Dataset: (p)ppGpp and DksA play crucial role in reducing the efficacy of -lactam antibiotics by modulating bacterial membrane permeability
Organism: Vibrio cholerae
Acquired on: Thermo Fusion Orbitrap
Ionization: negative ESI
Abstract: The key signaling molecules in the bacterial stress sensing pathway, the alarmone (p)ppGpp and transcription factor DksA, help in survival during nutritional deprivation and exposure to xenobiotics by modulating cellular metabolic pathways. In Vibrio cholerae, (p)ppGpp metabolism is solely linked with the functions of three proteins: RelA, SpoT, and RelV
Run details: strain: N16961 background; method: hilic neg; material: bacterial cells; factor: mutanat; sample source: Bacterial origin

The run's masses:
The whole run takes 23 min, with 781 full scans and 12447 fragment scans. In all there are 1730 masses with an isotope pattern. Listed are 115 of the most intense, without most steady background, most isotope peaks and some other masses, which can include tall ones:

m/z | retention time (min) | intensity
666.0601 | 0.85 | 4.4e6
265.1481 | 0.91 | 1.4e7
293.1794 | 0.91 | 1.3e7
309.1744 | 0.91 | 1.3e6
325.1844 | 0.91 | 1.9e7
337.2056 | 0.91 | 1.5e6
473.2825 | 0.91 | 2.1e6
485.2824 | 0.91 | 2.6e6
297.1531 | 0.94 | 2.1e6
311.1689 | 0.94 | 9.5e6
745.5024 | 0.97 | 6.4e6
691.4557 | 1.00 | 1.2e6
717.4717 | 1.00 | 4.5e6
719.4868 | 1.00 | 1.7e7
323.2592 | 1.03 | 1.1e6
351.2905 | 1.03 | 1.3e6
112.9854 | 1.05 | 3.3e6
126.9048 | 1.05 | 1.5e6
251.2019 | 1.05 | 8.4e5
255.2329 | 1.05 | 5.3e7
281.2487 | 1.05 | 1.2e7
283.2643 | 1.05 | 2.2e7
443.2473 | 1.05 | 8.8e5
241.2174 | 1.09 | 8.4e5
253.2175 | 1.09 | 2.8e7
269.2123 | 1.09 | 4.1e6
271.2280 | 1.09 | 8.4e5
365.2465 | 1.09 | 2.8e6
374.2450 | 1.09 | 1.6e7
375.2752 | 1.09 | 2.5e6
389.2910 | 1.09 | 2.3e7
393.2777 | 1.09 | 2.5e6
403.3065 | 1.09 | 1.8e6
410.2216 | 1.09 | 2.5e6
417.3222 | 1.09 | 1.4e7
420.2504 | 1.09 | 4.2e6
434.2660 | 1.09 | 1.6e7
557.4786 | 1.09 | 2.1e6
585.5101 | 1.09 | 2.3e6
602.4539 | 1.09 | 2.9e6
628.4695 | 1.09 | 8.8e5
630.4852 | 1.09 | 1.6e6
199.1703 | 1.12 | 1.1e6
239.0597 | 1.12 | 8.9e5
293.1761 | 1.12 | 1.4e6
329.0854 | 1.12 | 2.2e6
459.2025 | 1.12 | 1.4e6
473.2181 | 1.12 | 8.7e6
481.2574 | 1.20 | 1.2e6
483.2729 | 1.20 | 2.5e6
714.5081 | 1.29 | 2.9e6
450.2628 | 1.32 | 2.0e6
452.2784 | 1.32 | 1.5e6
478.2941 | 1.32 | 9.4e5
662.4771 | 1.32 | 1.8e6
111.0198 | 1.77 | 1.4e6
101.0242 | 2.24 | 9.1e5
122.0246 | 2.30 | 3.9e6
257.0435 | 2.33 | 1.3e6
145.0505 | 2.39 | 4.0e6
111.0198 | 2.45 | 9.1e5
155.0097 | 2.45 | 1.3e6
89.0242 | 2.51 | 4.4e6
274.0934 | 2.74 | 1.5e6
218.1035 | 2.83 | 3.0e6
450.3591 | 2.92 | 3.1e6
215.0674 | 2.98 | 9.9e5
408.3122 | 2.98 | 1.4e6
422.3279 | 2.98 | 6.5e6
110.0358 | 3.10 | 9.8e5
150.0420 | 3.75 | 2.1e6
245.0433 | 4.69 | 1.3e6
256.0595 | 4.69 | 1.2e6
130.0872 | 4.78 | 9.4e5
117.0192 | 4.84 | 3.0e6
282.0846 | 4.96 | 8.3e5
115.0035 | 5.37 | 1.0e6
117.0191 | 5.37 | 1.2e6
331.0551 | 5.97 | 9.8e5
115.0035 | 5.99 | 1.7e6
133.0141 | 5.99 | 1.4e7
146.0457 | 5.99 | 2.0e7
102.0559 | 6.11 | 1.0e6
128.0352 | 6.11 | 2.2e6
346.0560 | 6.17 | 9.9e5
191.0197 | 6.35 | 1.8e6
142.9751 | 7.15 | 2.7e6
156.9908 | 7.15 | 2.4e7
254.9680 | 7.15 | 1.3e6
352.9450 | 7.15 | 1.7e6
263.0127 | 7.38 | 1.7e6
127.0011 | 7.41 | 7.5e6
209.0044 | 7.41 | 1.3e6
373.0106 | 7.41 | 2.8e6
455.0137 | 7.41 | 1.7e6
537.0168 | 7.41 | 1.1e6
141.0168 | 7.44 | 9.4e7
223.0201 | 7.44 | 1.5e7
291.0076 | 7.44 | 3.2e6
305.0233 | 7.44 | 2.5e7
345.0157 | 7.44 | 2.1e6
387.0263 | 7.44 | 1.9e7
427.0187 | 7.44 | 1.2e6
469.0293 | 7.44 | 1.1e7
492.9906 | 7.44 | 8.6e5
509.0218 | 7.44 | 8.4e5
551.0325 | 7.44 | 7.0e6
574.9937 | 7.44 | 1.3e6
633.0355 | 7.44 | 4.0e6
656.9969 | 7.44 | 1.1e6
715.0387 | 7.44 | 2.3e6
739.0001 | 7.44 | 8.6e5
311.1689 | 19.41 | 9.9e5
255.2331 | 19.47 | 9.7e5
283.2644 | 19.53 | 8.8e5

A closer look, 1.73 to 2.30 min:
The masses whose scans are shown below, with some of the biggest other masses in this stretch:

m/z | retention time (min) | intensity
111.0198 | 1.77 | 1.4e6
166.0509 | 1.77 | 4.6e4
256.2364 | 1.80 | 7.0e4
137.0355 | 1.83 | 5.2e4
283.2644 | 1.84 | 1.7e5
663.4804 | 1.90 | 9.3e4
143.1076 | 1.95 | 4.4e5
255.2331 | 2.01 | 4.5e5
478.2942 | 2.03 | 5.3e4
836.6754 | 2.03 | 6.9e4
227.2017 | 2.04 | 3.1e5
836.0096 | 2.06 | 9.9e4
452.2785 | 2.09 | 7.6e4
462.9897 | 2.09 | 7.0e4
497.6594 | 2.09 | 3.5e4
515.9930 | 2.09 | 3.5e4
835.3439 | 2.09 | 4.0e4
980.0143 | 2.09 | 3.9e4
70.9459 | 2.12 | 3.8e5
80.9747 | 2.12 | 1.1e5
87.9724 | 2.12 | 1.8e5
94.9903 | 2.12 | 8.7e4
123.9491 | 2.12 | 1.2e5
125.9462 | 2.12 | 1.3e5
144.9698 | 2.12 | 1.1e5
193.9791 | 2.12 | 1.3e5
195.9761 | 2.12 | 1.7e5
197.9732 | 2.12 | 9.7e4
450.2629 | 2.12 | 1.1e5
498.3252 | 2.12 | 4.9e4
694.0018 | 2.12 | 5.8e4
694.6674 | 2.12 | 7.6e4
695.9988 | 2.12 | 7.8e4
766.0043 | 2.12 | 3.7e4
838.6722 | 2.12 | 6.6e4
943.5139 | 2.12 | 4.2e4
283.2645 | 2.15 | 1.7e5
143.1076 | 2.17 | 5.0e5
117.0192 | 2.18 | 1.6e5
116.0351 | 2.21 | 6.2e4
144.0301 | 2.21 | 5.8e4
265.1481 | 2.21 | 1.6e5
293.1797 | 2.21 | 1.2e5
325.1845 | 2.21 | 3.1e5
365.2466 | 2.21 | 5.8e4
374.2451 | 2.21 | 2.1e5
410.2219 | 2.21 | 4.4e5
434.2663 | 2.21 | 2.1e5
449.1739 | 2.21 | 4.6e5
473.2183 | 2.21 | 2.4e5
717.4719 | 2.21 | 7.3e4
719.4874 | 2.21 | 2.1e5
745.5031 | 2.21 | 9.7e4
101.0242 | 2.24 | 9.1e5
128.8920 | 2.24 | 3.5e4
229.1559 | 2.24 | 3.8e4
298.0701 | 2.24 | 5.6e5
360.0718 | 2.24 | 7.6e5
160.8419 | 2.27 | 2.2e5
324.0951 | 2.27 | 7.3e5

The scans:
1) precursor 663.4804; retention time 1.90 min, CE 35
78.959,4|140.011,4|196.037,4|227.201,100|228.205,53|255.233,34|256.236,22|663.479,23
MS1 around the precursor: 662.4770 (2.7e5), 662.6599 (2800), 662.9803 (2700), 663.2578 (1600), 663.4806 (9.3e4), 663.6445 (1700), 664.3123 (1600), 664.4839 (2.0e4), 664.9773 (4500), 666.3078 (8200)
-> [M-H]- of PE 30:0, C35H70NO8P. The selected precursor is its M+1 isotope peak. Confidence 0.92.

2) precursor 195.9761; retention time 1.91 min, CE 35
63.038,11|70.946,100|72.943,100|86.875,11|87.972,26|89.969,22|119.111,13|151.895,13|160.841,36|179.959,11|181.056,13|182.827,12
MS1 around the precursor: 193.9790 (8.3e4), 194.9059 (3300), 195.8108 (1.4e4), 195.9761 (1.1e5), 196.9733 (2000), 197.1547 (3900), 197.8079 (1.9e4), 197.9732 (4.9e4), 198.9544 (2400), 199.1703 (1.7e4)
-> Reads as inorganic or metal-containing ion. Confidence 0.80.

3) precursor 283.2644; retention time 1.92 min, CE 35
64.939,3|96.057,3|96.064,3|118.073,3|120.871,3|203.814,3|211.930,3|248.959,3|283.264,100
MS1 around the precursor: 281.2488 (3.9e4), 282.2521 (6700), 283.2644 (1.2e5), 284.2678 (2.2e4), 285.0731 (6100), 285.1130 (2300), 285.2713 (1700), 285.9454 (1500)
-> Best ion formula, uncertain: C18H35O2-.

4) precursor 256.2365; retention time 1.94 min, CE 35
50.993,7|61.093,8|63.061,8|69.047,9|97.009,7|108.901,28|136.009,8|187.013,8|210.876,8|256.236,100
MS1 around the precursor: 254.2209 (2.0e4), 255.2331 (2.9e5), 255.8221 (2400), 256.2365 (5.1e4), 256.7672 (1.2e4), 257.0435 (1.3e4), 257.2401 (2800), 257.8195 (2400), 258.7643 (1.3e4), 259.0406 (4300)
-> Best ion formula, uncertain: C16H31O2-. The selected precursor is its M+1 isotope peak.

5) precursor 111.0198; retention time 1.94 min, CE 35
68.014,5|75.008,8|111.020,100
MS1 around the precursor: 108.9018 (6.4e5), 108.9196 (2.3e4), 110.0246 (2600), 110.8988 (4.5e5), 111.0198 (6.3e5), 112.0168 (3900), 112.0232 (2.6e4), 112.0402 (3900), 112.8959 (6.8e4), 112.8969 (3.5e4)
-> C4H3N2O2-; most likely C4H4N2O2 as [M-H]-. No structure assigned.

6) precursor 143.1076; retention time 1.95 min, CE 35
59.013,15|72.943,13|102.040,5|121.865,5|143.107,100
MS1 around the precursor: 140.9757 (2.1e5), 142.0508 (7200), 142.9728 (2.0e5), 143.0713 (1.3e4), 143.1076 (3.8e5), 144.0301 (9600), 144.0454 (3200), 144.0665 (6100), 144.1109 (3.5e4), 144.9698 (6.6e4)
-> C8H15O2-; most likely C8H16O2 as [M-H]-. No structure assigned.

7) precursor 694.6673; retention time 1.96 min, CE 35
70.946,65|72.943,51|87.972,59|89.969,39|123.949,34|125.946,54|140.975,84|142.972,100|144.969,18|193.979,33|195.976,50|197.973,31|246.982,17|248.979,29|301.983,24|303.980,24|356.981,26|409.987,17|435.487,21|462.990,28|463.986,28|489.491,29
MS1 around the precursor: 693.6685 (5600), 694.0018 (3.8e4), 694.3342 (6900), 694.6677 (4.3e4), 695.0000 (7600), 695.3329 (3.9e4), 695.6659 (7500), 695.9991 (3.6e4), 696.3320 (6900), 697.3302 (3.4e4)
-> Reads as inorganic or metal-containing ion. Confidence 0.80. The spectrum may be mixed.

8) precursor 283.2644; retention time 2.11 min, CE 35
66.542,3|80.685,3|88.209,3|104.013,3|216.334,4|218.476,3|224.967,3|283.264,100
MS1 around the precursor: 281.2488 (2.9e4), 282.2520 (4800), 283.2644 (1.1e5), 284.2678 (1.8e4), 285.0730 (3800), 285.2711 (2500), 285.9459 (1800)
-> Best ion formula, uncertain: C18H35O2-. A better scan would help confirm this.

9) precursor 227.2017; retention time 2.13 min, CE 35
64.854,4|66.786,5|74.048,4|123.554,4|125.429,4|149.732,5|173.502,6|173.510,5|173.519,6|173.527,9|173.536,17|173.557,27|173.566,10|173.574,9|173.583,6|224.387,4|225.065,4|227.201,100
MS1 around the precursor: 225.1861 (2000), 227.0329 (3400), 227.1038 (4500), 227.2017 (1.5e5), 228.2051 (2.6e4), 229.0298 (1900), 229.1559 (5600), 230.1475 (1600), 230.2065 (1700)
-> Best ion formula, uncertain: C14H27O2-. A better scan would help confirm this.

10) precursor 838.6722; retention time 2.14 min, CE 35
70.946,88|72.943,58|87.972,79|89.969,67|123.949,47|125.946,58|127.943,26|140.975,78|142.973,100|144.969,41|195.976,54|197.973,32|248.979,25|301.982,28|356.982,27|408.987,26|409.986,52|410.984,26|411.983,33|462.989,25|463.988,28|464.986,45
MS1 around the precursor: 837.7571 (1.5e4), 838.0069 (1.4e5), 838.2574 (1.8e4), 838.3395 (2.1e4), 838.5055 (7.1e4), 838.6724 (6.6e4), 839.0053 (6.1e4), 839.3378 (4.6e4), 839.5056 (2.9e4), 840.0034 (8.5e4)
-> Reads as multiply charged ion. This ion alone may not settle the call. Confidence 0.90. The spectrum may be mixed.

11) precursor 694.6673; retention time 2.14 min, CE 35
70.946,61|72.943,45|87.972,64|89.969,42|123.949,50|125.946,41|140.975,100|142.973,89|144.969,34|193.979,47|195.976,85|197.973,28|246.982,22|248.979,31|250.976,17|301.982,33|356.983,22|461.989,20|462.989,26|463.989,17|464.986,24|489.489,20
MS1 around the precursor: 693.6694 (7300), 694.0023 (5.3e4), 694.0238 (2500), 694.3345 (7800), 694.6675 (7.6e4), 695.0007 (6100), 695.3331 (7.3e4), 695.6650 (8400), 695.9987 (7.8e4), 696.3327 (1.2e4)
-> Reads as inorganic or metal-containing ion. Confidence 0.80. The spectrum may be mixed.

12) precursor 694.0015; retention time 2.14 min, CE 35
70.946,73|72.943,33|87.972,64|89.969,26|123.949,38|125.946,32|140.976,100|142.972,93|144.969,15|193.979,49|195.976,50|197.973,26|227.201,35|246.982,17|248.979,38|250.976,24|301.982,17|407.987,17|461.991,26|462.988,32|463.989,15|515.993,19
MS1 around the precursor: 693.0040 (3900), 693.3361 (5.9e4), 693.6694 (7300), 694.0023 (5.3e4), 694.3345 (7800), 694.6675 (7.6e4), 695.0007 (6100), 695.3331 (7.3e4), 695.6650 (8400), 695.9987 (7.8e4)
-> Reads as inorganic or metal-containing ion. Confidence 0.80. The spectrum may be mixed.

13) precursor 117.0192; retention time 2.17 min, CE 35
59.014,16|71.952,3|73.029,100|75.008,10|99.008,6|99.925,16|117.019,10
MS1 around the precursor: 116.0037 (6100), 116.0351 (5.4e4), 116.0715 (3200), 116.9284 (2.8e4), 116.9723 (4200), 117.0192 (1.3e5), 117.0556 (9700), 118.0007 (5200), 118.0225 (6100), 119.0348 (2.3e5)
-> Tentatively Succinic acid, O=C(O)CCC(=O)O (C4H6O4, [M-H]-). Confidence 0.63.
Chance of each structure for C4H6O4 [M-H]-:
Succinic acid, O=C(O)CCC(=O)O, p=63%
not listed, p=37%
Assigned peaks:
m/z 117.019 C4H5O4- (precursor)
m/z 99.008 C4H3O3- (loss of H2O)
m/z 75.008 C2H3O3- (loss of C2H2O)
m/z 73.029 C3H5O2- (loss of CO2)
m/z 59.014 C2H3O2- (loss of C2H2O2)

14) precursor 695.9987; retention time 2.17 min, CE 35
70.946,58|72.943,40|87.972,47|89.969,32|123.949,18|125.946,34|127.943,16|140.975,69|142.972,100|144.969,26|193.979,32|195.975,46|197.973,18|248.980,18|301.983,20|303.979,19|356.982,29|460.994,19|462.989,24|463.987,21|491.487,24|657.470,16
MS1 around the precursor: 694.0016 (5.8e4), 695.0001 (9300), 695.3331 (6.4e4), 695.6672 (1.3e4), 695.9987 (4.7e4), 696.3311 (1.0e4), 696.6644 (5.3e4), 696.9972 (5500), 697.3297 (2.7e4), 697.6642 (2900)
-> Reads as inorganic or metal-containing ion. Confidence 0.80. The spectrum may be mixed.

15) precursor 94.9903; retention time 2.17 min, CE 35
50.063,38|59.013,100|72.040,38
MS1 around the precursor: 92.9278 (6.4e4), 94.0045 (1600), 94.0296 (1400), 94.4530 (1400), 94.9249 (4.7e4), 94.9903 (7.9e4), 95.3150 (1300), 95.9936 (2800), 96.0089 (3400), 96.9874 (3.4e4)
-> Composition C2H4ClO2-; not identified further. A better scan would help confirm this. Confidence 0.93.
Chance of each structure for C2H5ClO2 [M-H]-:
1-chloroethane-1,1-diol, CC(O)(O)Cl, p=28%
2-chloroethane-1,1-diol, OC(O)CCl, p=10%
1-chloroethane-1,2-diol, OCC(O)Cl, p=7%
not listed, p=55%
Assigned peaks:
m/z 59.013 C2H3O2- (loss of HCl)

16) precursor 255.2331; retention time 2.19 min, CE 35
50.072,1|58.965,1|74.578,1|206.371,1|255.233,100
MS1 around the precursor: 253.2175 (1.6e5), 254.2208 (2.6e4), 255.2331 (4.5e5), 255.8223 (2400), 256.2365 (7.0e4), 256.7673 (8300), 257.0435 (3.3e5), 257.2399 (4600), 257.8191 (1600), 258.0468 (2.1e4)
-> Best ion formula, uncertain: C16H31O2-. A better scan would help confirm this.

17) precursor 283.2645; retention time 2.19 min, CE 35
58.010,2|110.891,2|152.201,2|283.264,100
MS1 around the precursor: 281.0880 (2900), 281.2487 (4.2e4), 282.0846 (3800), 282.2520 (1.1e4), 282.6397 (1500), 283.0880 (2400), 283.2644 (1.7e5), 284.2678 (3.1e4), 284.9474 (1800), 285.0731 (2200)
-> Best ion formula, uncertain: C18H35O2-. A better scan would help confirm this.

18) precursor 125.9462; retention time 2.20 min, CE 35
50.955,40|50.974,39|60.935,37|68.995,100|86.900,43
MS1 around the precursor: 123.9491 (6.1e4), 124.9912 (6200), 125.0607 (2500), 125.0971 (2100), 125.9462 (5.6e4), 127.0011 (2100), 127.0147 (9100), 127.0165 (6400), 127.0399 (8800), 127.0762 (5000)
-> Reads as inorganic or metal-containing ion. Confidence 0.65.

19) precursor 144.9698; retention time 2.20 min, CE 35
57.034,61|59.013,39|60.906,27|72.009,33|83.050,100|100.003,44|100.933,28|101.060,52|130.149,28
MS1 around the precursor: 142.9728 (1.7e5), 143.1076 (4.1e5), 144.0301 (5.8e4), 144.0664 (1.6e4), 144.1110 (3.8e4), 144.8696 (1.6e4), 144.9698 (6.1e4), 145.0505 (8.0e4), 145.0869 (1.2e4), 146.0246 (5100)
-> Reads as inorganic or metal-containing ion. A better scan would help confirm this. Confidence 0.78. The spectrum may be mixed.

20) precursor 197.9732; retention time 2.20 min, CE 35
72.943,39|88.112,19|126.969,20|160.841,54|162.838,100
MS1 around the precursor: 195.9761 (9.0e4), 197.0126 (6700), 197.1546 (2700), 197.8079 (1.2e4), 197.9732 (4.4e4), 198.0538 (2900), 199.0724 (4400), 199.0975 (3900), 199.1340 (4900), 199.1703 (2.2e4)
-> Reads as inorganic or metal-containing ion. Confidence 0.80.

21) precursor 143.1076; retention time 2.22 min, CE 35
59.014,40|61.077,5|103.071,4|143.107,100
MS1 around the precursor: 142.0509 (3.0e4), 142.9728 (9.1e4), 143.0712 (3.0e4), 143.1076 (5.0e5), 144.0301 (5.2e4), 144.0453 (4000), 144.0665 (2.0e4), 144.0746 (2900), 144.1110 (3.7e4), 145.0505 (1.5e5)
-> C8H15O2-; most likely C8H16O2 as [M-H]-. No structure assigned. Confidence 0.78.
Chance of each structure for C8H16O2 [M-H]-:
Hexyl acetate, CCCCCCOC(C)=O, p=25%
not listed, p=75%
Assigned peaks:
m/z 143.107 C8H15O2- (precursor)
m/z 59.014 C2H3O2- (loss of C6H12)

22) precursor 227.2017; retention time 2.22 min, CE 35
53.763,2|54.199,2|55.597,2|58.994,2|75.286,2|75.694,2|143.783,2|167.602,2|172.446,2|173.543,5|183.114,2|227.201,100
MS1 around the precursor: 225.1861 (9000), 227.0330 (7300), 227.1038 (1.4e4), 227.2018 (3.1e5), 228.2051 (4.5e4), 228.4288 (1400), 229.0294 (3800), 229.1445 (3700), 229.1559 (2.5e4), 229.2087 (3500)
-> Best ion formula, uncertain: C14H27O2-. May be an in-source fragment.

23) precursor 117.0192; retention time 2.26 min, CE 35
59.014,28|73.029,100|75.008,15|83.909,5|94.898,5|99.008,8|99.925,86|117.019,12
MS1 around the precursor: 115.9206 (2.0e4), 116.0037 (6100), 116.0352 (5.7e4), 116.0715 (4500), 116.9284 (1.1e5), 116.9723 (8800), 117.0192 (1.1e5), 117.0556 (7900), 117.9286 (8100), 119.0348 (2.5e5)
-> Composition C4H5O4-; not identified further. Confidence 1.00.
Assigned peaks:
m/z 117.019 C4H5O4- (precursor)
m/z 99.008 C4H3O3- (loss of H2O)
m/z 75.008 C2H3O3- (loss of C2H2O)
m/z 73.029 C3H5O2- (loss of CO2)
m/z 59.014 C2H3O2- (loss of C2H2O2)

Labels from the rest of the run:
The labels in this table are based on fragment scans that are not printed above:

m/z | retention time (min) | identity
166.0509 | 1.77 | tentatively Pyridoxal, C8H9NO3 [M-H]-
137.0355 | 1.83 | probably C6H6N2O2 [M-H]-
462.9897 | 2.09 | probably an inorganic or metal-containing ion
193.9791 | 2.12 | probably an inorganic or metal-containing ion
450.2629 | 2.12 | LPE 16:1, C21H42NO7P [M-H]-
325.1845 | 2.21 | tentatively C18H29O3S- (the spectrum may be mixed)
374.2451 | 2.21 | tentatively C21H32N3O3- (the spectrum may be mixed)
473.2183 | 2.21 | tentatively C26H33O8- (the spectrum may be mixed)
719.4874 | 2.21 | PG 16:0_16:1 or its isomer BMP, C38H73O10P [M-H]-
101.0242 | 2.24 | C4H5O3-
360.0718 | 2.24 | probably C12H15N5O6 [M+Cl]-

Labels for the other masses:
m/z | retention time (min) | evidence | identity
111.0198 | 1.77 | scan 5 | probably C4H4N2O2 [M-H]-
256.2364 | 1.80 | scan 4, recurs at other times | perhaps an isotope peak of C16H31O2- (perhaps background, or a peak's tail)
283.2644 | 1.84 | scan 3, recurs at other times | tentatively C18H35O2- (perhaps background, or a peak's tail)
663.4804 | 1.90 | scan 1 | perhaps an isotope peak of C35H69NO8P-
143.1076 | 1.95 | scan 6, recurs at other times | probably C8H16O2 [M-H]- (perhaps background, or a peak's tail)
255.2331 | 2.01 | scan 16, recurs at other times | tentatively C16H31O2- (perhaps background, or a peak's tail)
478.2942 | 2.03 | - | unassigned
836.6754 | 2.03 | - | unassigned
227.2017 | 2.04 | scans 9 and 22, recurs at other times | tentatively C14H27O2- (perhaps background, or a peak's tail)
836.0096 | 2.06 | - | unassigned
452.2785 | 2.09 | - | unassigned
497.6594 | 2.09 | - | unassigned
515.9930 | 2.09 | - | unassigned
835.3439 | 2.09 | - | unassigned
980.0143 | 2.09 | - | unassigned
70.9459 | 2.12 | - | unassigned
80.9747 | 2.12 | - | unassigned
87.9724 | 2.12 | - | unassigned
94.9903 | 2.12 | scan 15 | probably C2H4ClO2-
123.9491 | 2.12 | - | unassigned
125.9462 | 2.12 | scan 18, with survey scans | probably an isotope peak of 123.9491
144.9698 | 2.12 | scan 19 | probably an inorganic or metal-containing ion
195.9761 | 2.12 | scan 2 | probably an inorganic or metal-containing ion
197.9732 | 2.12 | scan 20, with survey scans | probably an isotope peak of 195.9761
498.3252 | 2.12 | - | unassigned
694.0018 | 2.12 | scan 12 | probably an inorganic or metal-containing ion
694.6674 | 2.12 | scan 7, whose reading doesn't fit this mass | unassigned
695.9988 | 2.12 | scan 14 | probably an inorganic or metal-containing ion
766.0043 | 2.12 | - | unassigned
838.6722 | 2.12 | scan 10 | probably a multiply charged ion
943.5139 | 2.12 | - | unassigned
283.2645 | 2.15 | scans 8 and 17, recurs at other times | tentatively C18H35O2- (perhaps background, or a peak's tail)
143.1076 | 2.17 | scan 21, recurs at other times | probably C8H16O2 [M-H]- (perhaps background, or a peak's tail)
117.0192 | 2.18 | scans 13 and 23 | tentatively Succinic acid, C4H6O4 [M-H]-
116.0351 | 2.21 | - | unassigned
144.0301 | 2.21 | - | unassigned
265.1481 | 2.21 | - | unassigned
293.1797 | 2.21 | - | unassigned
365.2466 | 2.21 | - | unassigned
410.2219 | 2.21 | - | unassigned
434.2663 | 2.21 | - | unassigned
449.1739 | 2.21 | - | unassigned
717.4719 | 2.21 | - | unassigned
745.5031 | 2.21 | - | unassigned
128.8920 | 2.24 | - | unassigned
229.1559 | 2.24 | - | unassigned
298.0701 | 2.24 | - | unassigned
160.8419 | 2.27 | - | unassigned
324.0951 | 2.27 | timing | probably [M-H]- of the molecule that gives 360.0718 (C12H15N5O6)

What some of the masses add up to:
- At 2.24 min, 2 masses probably come from one molecule, C12H15N5O6: 360.0718 [M+Cl]- and 324.0951 [M-H]-.